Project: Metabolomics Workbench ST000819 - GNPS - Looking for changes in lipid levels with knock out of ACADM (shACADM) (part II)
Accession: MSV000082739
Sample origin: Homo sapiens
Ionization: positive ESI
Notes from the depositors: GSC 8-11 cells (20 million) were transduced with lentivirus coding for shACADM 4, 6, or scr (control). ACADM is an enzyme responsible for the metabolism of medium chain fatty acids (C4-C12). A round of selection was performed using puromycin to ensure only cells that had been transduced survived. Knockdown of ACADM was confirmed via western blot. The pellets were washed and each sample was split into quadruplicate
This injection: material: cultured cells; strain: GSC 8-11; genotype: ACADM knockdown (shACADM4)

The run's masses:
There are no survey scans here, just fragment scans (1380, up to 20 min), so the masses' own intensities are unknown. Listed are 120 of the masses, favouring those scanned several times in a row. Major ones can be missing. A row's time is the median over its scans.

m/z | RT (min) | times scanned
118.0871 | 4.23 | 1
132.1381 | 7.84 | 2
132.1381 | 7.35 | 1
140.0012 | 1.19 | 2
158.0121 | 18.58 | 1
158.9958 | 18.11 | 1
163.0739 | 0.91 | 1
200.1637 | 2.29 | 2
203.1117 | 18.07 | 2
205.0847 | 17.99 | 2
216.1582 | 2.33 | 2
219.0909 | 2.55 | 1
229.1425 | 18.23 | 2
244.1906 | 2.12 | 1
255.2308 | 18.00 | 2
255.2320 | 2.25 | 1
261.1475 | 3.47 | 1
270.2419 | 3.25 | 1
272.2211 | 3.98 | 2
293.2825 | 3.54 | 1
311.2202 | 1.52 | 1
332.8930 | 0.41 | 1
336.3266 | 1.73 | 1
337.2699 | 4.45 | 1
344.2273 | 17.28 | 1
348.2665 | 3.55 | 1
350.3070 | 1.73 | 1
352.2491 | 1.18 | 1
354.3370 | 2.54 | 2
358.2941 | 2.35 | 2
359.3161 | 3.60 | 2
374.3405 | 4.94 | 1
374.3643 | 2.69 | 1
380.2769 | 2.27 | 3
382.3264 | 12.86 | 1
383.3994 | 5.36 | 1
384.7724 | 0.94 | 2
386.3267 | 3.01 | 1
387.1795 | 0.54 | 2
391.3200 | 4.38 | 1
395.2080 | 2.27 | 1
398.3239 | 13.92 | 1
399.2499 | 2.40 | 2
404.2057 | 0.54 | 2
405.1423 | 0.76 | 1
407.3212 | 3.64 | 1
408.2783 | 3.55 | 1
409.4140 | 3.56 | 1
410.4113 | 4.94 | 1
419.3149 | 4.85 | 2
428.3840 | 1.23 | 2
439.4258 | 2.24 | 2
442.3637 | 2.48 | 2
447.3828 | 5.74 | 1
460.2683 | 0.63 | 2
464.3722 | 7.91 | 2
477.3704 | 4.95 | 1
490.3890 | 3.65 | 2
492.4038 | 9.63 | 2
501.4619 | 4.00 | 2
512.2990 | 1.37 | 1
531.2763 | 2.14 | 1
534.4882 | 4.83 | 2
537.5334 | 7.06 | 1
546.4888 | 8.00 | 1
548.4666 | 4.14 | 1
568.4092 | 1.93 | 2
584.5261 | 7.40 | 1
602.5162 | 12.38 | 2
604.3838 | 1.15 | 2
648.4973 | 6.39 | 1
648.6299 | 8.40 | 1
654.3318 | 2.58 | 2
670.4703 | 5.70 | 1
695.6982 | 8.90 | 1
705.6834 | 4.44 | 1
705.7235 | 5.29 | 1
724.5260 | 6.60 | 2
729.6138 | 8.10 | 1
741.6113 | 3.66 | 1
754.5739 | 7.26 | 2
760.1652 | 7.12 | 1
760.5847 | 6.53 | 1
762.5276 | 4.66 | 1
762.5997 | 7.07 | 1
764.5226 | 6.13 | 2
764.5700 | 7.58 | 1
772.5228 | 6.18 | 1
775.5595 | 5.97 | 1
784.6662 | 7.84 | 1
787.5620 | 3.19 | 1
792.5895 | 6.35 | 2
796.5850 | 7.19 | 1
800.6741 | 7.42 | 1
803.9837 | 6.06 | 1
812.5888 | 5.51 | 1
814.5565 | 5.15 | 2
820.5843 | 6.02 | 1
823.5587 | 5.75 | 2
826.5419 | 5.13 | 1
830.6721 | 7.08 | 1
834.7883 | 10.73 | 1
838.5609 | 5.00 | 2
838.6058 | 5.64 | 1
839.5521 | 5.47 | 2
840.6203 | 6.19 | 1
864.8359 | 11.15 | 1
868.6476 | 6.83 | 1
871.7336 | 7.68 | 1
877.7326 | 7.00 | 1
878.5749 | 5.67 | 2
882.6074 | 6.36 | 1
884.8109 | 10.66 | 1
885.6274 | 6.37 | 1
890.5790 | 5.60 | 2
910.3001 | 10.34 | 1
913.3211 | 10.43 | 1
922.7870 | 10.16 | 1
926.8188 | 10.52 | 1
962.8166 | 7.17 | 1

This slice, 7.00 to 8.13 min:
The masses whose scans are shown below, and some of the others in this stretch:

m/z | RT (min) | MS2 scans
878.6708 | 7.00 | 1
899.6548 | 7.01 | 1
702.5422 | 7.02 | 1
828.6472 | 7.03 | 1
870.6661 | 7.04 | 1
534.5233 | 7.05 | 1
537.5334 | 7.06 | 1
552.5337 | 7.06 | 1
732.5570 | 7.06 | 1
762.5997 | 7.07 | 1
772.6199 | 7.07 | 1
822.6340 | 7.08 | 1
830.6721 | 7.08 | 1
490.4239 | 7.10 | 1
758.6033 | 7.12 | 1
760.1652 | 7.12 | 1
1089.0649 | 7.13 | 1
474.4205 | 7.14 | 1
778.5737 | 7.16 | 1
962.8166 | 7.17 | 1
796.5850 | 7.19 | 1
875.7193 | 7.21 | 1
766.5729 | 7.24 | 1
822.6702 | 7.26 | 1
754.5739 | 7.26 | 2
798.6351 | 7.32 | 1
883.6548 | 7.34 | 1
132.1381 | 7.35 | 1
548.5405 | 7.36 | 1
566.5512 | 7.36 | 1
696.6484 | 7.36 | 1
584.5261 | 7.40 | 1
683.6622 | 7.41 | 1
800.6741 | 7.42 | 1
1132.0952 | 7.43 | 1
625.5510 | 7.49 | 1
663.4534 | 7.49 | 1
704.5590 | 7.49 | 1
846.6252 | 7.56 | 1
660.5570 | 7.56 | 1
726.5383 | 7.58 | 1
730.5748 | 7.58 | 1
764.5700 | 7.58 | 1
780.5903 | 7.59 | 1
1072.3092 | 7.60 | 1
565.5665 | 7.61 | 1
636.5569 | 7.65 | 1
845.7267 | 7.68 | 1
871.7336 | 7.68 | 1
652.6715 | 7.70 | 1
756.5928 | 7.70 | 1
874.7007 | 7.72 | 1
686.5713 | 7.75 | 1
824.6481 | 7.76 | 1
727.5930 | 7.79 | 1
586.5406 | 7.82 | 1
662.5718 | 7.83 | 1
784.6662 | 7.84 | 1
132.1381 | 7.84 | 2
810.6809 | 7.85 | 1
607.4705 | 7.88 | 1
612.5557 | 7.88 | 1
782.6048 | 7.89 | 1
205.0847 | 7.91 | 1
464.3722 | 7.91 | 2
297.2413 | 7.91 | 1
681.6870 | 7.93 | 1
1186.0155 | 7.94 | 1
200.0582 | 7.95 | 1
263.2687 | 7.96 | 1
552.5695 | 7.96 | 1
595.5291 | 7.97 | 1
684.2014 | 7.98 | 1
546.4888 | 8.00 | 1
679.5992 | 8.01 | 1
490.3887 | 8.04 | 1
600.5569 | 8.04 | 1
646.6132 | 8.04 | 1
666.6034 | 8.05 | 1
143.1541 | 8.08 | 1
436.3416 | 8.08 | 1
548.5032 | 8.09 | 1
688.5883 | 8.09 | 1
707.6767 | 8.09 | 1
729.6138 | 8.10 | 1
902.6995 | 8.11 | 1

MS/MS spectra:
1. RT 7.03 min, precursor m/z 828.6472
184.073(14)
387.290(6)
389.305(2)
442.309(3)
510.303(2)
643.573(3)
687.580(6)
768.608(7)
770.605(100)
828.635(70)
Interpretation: Tentative composition C47H91NO8P+.
Assigned peaks: m/z 770.605 C44H85NO7P+ loss of C3H6O | m/z 387.290 C25H39O3+ | m/z 184.073 C5H15NO4P+

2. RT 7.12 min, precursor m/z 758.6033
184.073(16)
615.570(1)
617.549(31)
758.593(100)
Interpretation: Tentative composition C43H85NO7P+.
Assigned peaks: m/z 617.549 C40H73O4+ | m/z 184.073 C5H15NO4P+

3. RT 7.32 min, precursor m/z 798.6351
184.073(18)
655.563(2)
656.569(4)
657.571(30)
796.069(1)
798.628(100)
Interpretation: Level 3: PC O-38:3 | C46H88NO7P | [M+H]+.
Assigned peaks: m/z 798.628 C46H89NO7P+ precursor | m/z 655.563 C43H75O4+ | m/z 184.073 C5H15NO4P+

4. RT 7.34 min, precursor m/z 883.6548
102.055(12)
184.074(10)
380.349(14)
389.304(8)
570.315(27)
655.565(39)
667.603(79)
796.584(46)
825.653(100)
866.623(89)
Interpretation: Tentative composition C49H92N2O9P+.
Assigned peaks: m/z 866.623 C49H89NO9P+ loss of NH3 | m/z 796.584 C45H83NO8P+ loss of C4H9NO | m/z 389.304 C25H41O3+ | m/z 184.074 C5H15NO4P+ | m/z 102.055 C4H8NO2+

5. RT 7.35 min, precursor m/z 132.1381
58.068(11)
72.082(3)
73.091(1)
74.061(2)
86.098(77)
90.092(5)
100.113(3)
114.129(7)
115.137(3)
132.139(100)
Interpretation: Tentative composition C7H18NO+. This scan alone may not settle the call.

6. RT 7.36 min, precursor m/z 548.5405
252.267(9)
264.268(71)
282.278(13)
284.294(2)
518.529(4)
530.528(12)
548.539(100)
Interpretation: Composition C36H70NO2+; not identified further.
Assigned peaks: m/z 548.539 C36H70NO2+ precursor | m/z 530.528 C36H68NO+ loss of H2O | m/z 518.529 C35H68NO+ loss of CH2O | m/z 282.278 C18H36NO+ | m/z 264.268 C18H34N+ | m/z 252.267 C17H34N+

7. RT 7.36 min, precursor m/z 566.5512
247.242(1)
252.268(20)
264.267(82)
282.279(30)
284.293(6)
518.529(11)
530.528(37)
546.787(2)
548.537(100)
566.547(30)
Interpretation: Lipid: Cer 18:1;O2/18:0 (C36H71NO3, [M+H]+).
Assigned peaks: m/z 566.547 C36H72NO3+ precursor | m/z 548.537 C36H70NO2+ loss of H2O | m/z 530.528 C36H68NO+ loss of 2 H2O | m/z 518.529 C35H68NO+ loss of CH4O2 | m/z 284.293 C18H38NO+ | m/z 282.279 C18H36NO+ | m/z 264.267 C18H34N+ | m/z 252.268 C17H34N+

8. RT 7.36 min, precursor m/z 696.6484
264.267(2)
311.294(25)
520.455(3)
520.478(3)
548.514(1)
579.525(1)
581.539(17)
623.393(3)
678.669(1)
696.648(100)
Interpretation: [M]+ of C43H86NO5; a weak lead is 2-hydroxyethyl-methyl-bis(2-octadecanoyloxyethyl)azanium, CCCCCCCCCCCCCCCCCC(=O)OCC[N+](C)(CCO)CCOC(=O)CCCCCCCCCCCCCCCCC or something close to it.
Assigned peaks: m/z 696.648 C43H86NO5+ precursor | m/z 311.294 C20H39O2+
Candidates, with the chance of each: 2-hydroxyethyl-methyl-bis(2-octadecanoyloxyethyl)azanium, CCCCCCCCCCCCCCCCCC(=O)OCC[N+](C)(CCO)CCOC(=O)CCCCCCCCCCCCCCCCC as [M]+ 0.41 | CCCCCCCCCCCCCCCCCC(=O)OCCN(CCCO)CCOC(=O)CCCCCCCCCCCCCCCCC as [M+H]+ 0.07 | something else 0.52

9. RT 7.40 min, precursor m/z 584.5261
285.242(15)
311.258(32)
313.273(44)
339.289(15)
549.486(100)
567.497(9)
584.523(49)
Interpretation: DG 32:1, C35H66O5, [M+NH4]+; diacylglycerol by its class-specific fragments.
Assigned peaks: m/z 584.523 C35H70NO5+ precursor | m/z 567.497 C35H67O5+ loss of NH3 | m/z 549.486 C35H65O4+ loss of H2O + NH3 | m/z 339.289 C21H39O3+ | m/z 313.273 C19H37O3+ | m/z 311.258 C19H35O3+ | m/z 285.242 C17H33O3+

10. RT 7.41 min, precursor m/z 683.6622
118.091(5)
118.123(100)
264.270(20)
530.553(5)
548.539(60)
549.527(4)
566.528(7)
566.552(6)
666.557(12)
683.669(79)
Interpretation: Small ions: 118.123 C6H16NO+. Tentative formulas, best first: C42H87N2O4+ 0.09. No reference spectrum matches.

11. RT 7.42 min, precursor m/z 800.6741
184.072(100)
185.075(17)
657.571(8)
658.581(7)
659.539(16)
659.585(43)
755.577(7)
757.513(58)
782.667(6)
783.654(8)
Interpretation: Tentatively the lipid SM 41:2;O2 (C46H91N2O6P, [M+H]+). The selected precursor is its M+1 isotope peak.

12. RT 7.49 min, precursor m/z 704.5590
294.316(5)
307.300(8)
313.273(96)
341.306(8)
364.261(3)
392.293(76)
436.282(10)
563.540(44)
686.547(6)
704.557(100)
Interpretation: C39H79NO7P+; most likely C39H78NO7P as [M+H]+. No structure assigned.
Assigned peaks: m/z 704.557 C39H79NO7P+ precursor | m/z 686.547 C39H77NO6P+ loss of H2O | m/z 563.540 C37H71O3+ loss of C2H8NO4P | m/z 436.282 C21H43NO6P+ | m/z 392.293 C20H43NO4P+ | m/z 341.306 C21H41O3+ | m/z 313.273 C19H37O3+ | m/z 307.300 C21H39O+ | m/z 294.316 C20H40N+

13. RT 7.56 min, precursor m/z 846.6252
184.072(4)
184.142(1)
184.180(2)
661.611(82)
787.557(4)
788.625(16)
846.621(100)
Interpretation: phosphatidylserine; PS 40:1; C46H88NO10P; [M+H]+.
Assigned peaks: m/z 846.621 C46H89NO10P+ precursor | m/z 661.611 C43H81O4+ loss of C3H8NO6P

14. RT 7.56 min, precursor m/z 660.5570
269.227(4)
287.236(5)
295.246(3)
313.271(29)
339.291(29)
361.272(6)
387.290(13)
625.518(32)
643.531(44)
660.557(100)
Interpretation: DG 38:5, C41H70O5, [M+NH4]+; diacylglycerol by its class-specific fragments.
Assigned peaks: m/z 660.557 C41H74NO5+ precursor | m/z 643.531 C41H71O5+ loss of NH3 | m/z 625.518 C41H69O4+ loss of H2O + NH3 | m/z 387.290 C25H39O3+ | m/z 361.272 C23H37O3+ | m/z 339.291 C21H39O3+ | m/z 287.236 C20H31O+ | m/z 269.227 C20H29+

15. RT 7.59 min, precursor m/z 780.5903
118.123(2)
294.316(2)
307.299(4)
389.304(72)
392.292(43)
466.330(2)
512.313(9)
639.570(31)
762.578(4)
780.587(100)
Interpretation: Tentatively the lipid PE O-40:5 (C45H82NO7P, [M+H]+).
Assigned peaks: m/z 780.587 C45H83NO7P+ precursor | m/z 762.578 C45H81NO6P+ loss of H2O | m/z 639.570 C43H75O3+ loss of C2H8NO4P | m/z 512.313 C27H47NO6P+ | m/z 392.292 C20H43NO4P+ | m/z 389.304 C25H41O3+ | m/z 307.299 C21H39O+

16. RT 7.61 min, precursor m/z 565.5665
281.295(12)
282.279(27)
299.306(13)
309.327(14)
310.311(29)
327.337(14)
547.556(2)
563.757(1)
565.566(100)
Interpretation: Composition C36H73N2O2+; not identified further. Likely class: Fatty Acyls.
Assigned peaks: m/z 565.566 C36H73N2O2+ precursor | m/z 547.556 C36H71N2O+ loss of H2O | m/z 327.337 C20H43N2O+ | m/z 310.311 C20H40NO+ | m/z 309.327 C20H41N2+ | m/z 299.306 C18H39N2O+ | m/z 282.279 C18H36NO+ | m/z 281.295 C18H37N2+

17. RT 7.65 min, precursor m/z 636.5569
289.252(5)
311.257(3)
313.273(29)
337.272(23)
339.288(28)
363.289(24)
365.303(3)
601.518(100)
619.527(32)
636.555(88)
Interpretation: Level 3: DG 36:3 | C39H70O5 | [M+NH4]+.
Assigned peaks: m/z 636.555 C39H74NO5+ precursor | m/z 619.527 C39H71O5+ loss of NH3 | m/z 601.518 C39H69O4+ loss of H2O + NH3 | m/z 363.289 C23H39O3+ | m/z 339.288 C21H39O3+ | m/z 337.272 C21H37O3+ | m/z 313.273 C19H37O3+ | m/z 289.252 C20H33O+

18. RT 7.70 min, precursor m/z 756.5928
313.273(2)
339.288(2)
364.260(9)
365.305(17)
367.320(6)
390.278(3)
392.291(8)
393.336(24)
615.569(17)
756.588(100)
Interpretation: [M+H]+ of PE O-38:3, C43H82NO7P.
Assigned peaks: m/z 756.588 C43H83NO7P+ precursor | m/z 615.569 C41H75O3+ loss of C2H8NO4P | m/z 393.336 C25H45O3+ | m/z 392.291 C20H43NO4P+ | m/z 367.320 C23H43O3+ | m/z 365.305 C23H41O3+ | m/z 364.260 C18H39NO4P+ | m/z 339.288 C21H39O3+ | m/z 313.273 C19H37O3+

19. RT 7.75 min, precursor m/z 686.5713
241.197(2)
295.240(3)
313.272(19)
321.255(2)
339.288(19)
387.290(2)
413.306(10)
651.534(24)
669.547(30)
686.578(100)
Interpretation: DG 40:6, C43H72O5, [M+NH4]+; diacylglycerol by its class-specific fragments.
Assigned peaks: m/z 686.578 C43H76NO5+ precursor | m/z 669.547 C43H73O5+ loss of NH3 | m/z 651.534 C43H71O4+ loss of H2O + NH3 | m/z 413.306 C27H41O3+ | m/z 387.290 C25H39O3+ | m/z 339.288 C21H39O3+ | m/z 313.272 C19H37O3+ | m/z 295.240 C22H31+

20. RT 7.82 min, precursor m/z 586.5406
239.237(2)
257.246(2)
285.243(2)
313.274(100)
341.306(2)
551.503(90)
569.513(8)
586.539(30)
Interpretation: diacylglycerol; DG 16:0_16:0; C35H68O5; [M+NH4]+. Branching and the place of the chain on the backbone are not determined.
Assigned peaks: m/z 586.539 C35H72NO5+ precursor | m/z 569.513 C35H69O5+ loss of NH3 | m/z 551.503 C35H67O4+ loss of H2O + NH3 | m/z 313.274 C19H37O3+

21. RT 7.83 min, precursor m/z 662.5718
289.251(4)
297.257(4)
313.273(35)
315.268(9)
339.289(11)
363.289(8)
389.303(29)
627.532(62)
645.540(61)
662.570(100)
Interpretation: DG 16:0_22:4, C41H72O5, [M+NH4]+; diacylglycerol by its class-specific fragments.
Assigned peaks: m/z 662.570 C41H76NO5+ precursor | m/z 627.532 C41H71O4+ loss of H2O + NH3 | m/z 389.303 C25H41O3+ | m/z 363.289 C23H39O3+ | m/z 339.289 C21H39O3+ | m/z 315.268 C22H35O+ | m/z 313.273 C19H37O3+ | m/z 297.257 C22H33+

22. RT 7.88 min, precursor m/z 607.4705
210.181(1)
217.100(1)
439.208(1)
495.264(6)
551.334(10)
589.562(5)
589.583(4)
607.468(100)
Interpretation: Elutes with scan 20, and together they fit one molecule, C35H68O5, as [M+NH4]+ there and [M+K]+ here. That would make the ion C35H68KO5+.

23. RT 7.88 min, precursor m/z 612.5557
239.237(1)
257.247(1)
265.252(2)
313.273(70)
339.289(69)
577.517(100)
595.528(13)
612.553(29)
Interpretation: [M+NH4]+ of DG 16:0_18:1, C37H70O5 (rule-based lipid annotation).
Assigned peaks: m/z 612.553 C37H74NO5+ precursor | m/z 595.528 C37H71O5+ loss of NH3 | m/z 577.517 C37H69O4+ loss of H2O + NH3 | m/z 339.289 C21H39O3+ | m/z 313.273 C19H37O3+

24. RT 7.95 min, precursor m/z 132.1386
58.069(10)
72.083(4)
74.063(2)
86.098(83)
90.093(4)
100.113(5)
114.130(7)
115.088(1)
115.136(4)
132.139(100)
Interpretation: Composition C7H18NO+; not identified further. This scan alone may not settle the call.

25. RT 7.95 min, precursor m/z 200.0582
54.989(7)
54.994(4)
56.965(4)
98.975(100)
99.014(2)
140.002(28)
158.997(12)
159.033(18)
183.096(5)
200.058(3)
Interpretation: Likely calcium adduct ion: CaC7H14NO3+.

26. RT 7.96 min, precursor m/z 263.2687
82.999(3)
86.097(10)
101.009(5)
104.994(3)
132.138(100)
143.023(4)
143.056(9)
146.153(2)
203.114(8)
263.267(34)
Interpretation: Tentative composition C14H35N2O2+. This ion alone may not settle the call.
Assigned peaks: m/z 263.267 C14H35N2O2+ precursor | m/z 132.138 C7H18NO+ loss of C7H17NO | m/z 86.097 C5H12N+

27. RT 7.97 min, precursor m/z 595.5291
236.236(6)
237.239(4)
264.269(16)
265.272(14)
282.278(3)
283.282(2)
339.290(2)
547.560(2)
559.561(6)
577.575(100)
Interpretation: Comes out with scan 23, and together they fit one molecule, C37H70O5, as [M+NH4]+ there and [M+H]+ here. So this ion is probably C37H71O5+.

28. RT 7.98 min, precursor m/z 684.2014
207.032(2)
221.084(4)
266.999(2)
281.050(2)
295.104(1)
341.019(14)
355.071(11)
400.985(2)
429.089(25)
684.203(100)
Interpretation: Likely siloxane background ion.

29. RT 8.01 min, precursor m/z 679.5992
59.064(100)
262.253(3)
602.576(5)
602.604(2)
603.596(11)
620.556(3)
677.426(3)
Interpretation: Composition C41H79N2O5+; not identified further. This ion alone may not settle the call.

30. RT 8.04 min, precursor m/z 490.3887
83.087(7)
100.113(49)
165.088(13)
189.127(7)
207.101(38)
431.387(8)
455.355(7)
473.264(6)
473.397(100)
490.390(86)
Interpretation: Tentative composition C30H52NO4+. The call may need more than this one scan.

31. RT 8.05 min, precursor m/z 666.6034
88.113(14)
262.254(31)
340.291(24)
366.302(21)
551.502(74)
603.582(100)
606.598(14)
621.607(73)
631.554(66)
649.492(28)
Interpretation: Tentative composition C41H80NO5+.

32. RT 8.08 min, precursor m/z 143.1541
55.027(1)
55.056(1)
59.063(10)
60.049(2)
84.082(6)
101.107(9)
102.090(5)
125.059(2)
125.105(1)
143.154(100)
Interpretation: Tentative composition C8H19N2+. This ion alone may not settle the call.

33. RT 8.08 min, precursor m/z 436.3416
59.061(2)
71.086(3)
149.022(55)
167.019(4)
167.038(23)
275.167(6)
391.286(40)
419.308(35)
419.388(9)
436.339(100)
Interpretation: Tentative composition C26H46NO4+. The call may need more than this one scan.
Assigned peaks: m/z 436.339 C26H46NO4+ precursor | m/z 391.286 C24H39O4+ loss of C2H7N | m/z 149.022 C8H5O3+ | m/z 71.086 C5H11+

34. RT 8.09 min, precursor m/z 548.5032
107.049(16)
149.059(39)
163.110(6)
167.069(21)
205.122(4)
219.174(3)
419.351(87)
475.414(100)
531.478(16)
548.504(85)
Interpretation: [M+NH4]+ of C35H62O3; probably Irganox 1076, CCCCCCCCCCCCCCCCCCOC(=O)CCc1cc(C(C)(C)C)c(O)c(C(C)(C)C)c1 or a near isomer. Likely class: Fatty Acyls.
Assigned peaks: m/z 548.504 C35H66NO3+ precursor | m/z 531.478 C35H63O3+ loss of NH3 | m/z 475.414 C31H55O3+ loss of C4H11N | m/z 419.351 C27H47O3+ loss of C8H19N | m/z 149.059 C9H9O2+ | m/z 107.049 C7H7O+
Candidates for C35H62O3 [M+NH4]+, with the chance of each: Irganox 1076, CCCCCCCCCCCCCCCCCCOC(=O)CCc1cc(C(C)(C)C)c(O)c(C(C)(C)C)c1 0.39 | octadecyl 3-(2,3-ditert-butyl-4-hydroxyphenyl)propanoate, CCCCCCCCCCCCCCCCCCOC(=O)CCc1ccc(O)c(C(C)(C)C)c1C(C)(C)C 0.03 | something else 0.58

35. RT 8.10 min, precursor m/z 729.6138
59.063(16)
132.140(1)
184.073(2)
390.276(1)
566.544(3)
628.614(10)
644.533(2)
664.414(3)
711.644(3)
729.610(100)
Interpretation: Composition C45H81N2O5+; not identified further. This ion alone may not settle the call.

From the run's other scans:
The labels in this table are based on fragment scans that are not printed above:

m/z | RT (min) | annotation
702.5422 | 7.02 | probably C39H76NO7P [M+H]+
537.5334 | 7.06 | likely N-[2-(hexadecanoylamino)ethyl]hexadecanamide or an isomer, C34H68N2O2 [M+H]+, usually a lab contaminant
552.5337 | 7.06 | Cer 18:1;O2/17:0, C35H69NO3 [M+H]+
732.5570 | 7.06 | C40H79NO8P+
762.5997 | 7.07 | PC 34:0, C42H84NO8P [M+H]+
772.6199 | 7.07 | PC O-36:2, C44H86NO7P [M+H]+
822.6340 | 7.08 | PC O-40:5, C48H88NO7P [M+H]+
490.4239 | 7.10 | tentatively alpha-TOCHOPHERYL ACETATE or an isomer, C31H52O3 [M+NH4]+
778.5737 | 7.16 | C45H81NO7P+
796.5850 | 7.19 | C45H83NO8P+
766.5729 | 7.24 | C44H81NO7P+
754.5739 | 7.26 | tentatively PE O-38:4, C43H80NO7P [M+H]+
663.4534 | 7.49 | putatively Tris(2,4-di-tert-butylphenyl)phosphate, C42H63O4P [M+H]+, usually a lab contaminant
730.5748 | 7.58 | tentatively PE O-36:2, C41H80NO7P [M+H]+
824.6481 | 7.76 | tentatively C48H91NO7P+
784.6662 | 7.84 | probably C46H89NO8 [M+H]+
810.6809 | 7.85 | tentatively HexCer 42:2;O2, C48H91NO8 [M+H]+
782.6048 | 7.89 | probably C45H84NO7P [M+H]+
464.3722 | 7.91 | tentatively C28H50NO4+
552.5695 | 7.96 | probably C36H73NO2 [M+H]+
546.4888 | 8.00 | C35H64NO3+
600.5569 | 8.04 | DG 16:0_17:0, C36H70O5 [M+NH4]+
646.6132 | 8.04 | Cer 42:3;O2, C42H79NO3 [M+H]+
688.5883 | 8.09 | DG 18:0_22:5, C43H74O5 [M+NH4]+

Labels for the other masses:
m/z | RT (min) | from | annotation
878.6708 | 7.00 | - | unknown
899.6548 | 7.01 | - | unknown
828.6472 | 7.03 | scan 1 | tentatively C47H91NO8P+
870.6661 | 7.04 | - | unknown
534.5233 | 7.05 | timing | probably [M+H-H2O]+ of the molecule that gives 552.5337 (Cer 18:1;O2/17:0)
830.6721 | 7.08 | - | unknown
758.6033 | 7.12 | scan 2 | tentatively C43H85NO7P+
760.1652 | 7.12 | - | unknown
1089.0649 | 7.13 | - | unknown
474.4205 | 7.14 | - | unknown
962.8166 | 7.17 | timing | probably [2M+NH4]+ of the molecule that gives 490.4239 (tentatively alpha-TOCHOPHERYL ACETATE or an isomer)
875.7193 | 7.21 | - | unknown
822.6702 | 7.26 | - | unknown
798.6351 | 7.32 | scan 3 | PC O-38:3, C46H88NO7P [M+H]+
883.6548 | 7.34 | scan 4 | tentatively C49H92N2O9P+
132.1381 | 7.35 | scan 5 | tentatively C7H18NO+
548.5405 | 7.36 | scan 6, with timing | probably [M+H-H2O]+ of the molecule that gives 566.5512 (Cer 18:1;O2/18:0)
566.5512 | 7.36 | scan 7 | Cer 18:1;O2/18:0, C36H71NO3 [M+H]+
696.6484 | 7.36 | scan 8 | tentatively 2-hydroxyethyl-methyl-bis(2-octadecanoyloxyethyl)azanium or an isomer, C43H86NO5 [M]+, usually a lab contaminant
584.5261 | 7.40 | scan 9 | DG 32:1, C35H66O5 [M+NH4]+
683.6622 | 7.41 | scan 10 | unknown
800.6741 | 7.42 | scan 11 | perhaps an isotope peak of C46H92N2O6P+
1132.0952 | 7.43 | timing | probably [2M+H]+ of the molecule that gives 566.5512 (Cer 18:1;O2/18:0)
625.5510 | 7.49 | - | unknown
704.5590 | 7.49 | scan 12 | probably C39H78NO7P [M+H]+
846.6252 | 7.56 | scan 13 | PS 40:1, C46H88NO10P [M+H]+
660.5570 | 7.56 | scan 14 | DG 38:5, C41H70O5 [M+NH4]+
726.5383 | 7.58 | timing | probably [M+Na]+ of the molecule that gives 704.5590 (C39H78NO7P)
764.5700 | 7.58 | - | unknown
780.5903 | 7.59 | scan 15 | tentatively PE O-40:5, C45H82NO7P [M+H]+
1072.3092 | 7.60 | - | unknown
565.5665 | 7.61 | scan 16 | C36H73N2O2+
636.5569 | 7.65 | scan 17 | DG 36:3, C39H70O5 [M+NH4]+
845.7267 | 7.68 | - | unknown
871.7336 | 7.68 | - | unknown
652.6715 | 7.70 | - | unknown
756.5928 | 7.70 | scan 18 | PE O-38:3, C43H82NO7P [M+H]+
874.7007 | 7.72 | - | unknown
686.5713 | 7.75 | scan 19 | DG 40:6, C43H72O5 [M+NH4]+
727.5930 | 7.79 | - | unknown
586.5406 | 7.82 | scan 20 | DG 16:0_16:0, C35H68O5 [M+NH4]+
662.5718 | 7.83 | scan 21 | DG 16:0_22:4, C41H72O5 [M+NH4]+
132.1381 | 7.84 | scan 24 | probably C7H18NO+
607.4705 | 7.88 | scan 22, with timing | probably [M+K]+ of the molecule that gives 586.5406 (DG 16:0_16:0)
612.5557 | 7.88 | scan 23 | DG 16:0_18:1, C37H70O5 [M+NH4]+
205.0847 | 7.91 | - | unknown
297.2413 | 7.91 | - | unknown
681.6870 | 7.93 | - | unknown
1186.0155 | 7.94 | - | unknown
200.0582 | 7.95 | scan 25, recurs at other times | probably a calcium adduct ion (perhaps background, or a peak's tail)
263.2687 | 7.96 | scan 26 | tentatively C14H35N2O2+
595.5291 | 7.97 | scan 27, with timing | probably [M+H]+ of the molecule that gives 612.5557 (DG 16:0_18:1)
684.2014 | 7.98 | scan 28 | probably a siloxane background ion
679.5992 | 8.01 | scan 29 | probably C41H79N2O5+
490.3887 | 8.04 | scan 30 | tentatively C30H52NO4+
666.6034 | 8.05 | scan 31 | tentatively C41H80NO5+
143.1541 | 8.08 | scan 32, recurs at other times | tentatively C8H19N2+ (perhaps background, or a peak's tail)
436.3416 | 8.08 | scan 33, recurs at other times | tentatively C26H46NO4+ (perhaps background, or a peak's tail)
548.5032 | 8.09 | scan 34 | likely Irganox 1076 or an isomer, C35H62O3 [M+NH4]+, usually a lab contaminant
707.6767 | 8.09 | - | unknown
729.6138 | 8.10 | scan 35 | probably C45H81N2O5+
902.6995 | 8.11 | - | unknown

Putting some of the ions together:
- At 7.06 min, 2 masses probably come from one molecule, Cer 18:1;O2/17:0 (C35H69NO3): 552.5337 [M+H]+ and 534.5233 [M+H-H2O]+.
- At 7.10 min, 2 masses probably come from one molecule, tentatively alpha-TOCHOPHERYL ACETATE or an isomer (C31H52O3): 490.4239 [M+NH4]+ and 962.8166 [2M+NH4]+.
- At 7.36 min, 3 masses probably come from one molecule, Cer 18:1;O2/18:0 (C36H71NO3): 566.5512 [M+H]+, 548.5405 [M+H-H2O]+ and 1132.0952 [2M+H]+.
- At 7.49 min, 2 masses probably come from one molecule, C39H78NO7P: 704.5590 [M+H]+ and 726.5383 [M+Na]+.
- At 7.82 min, 2 masses probably come from one molecule, DG 16:0_16:0 (C35H68O5): 586.5406 [M+NH4]+ and 607.4705 [M+K]+.
- At 7.88 min, 2 masses probably come from one molecule, DG 16:0_18:1 (C37H70O5): 612.5557 [M+NH4]+ and 595.5291 [M+H]+.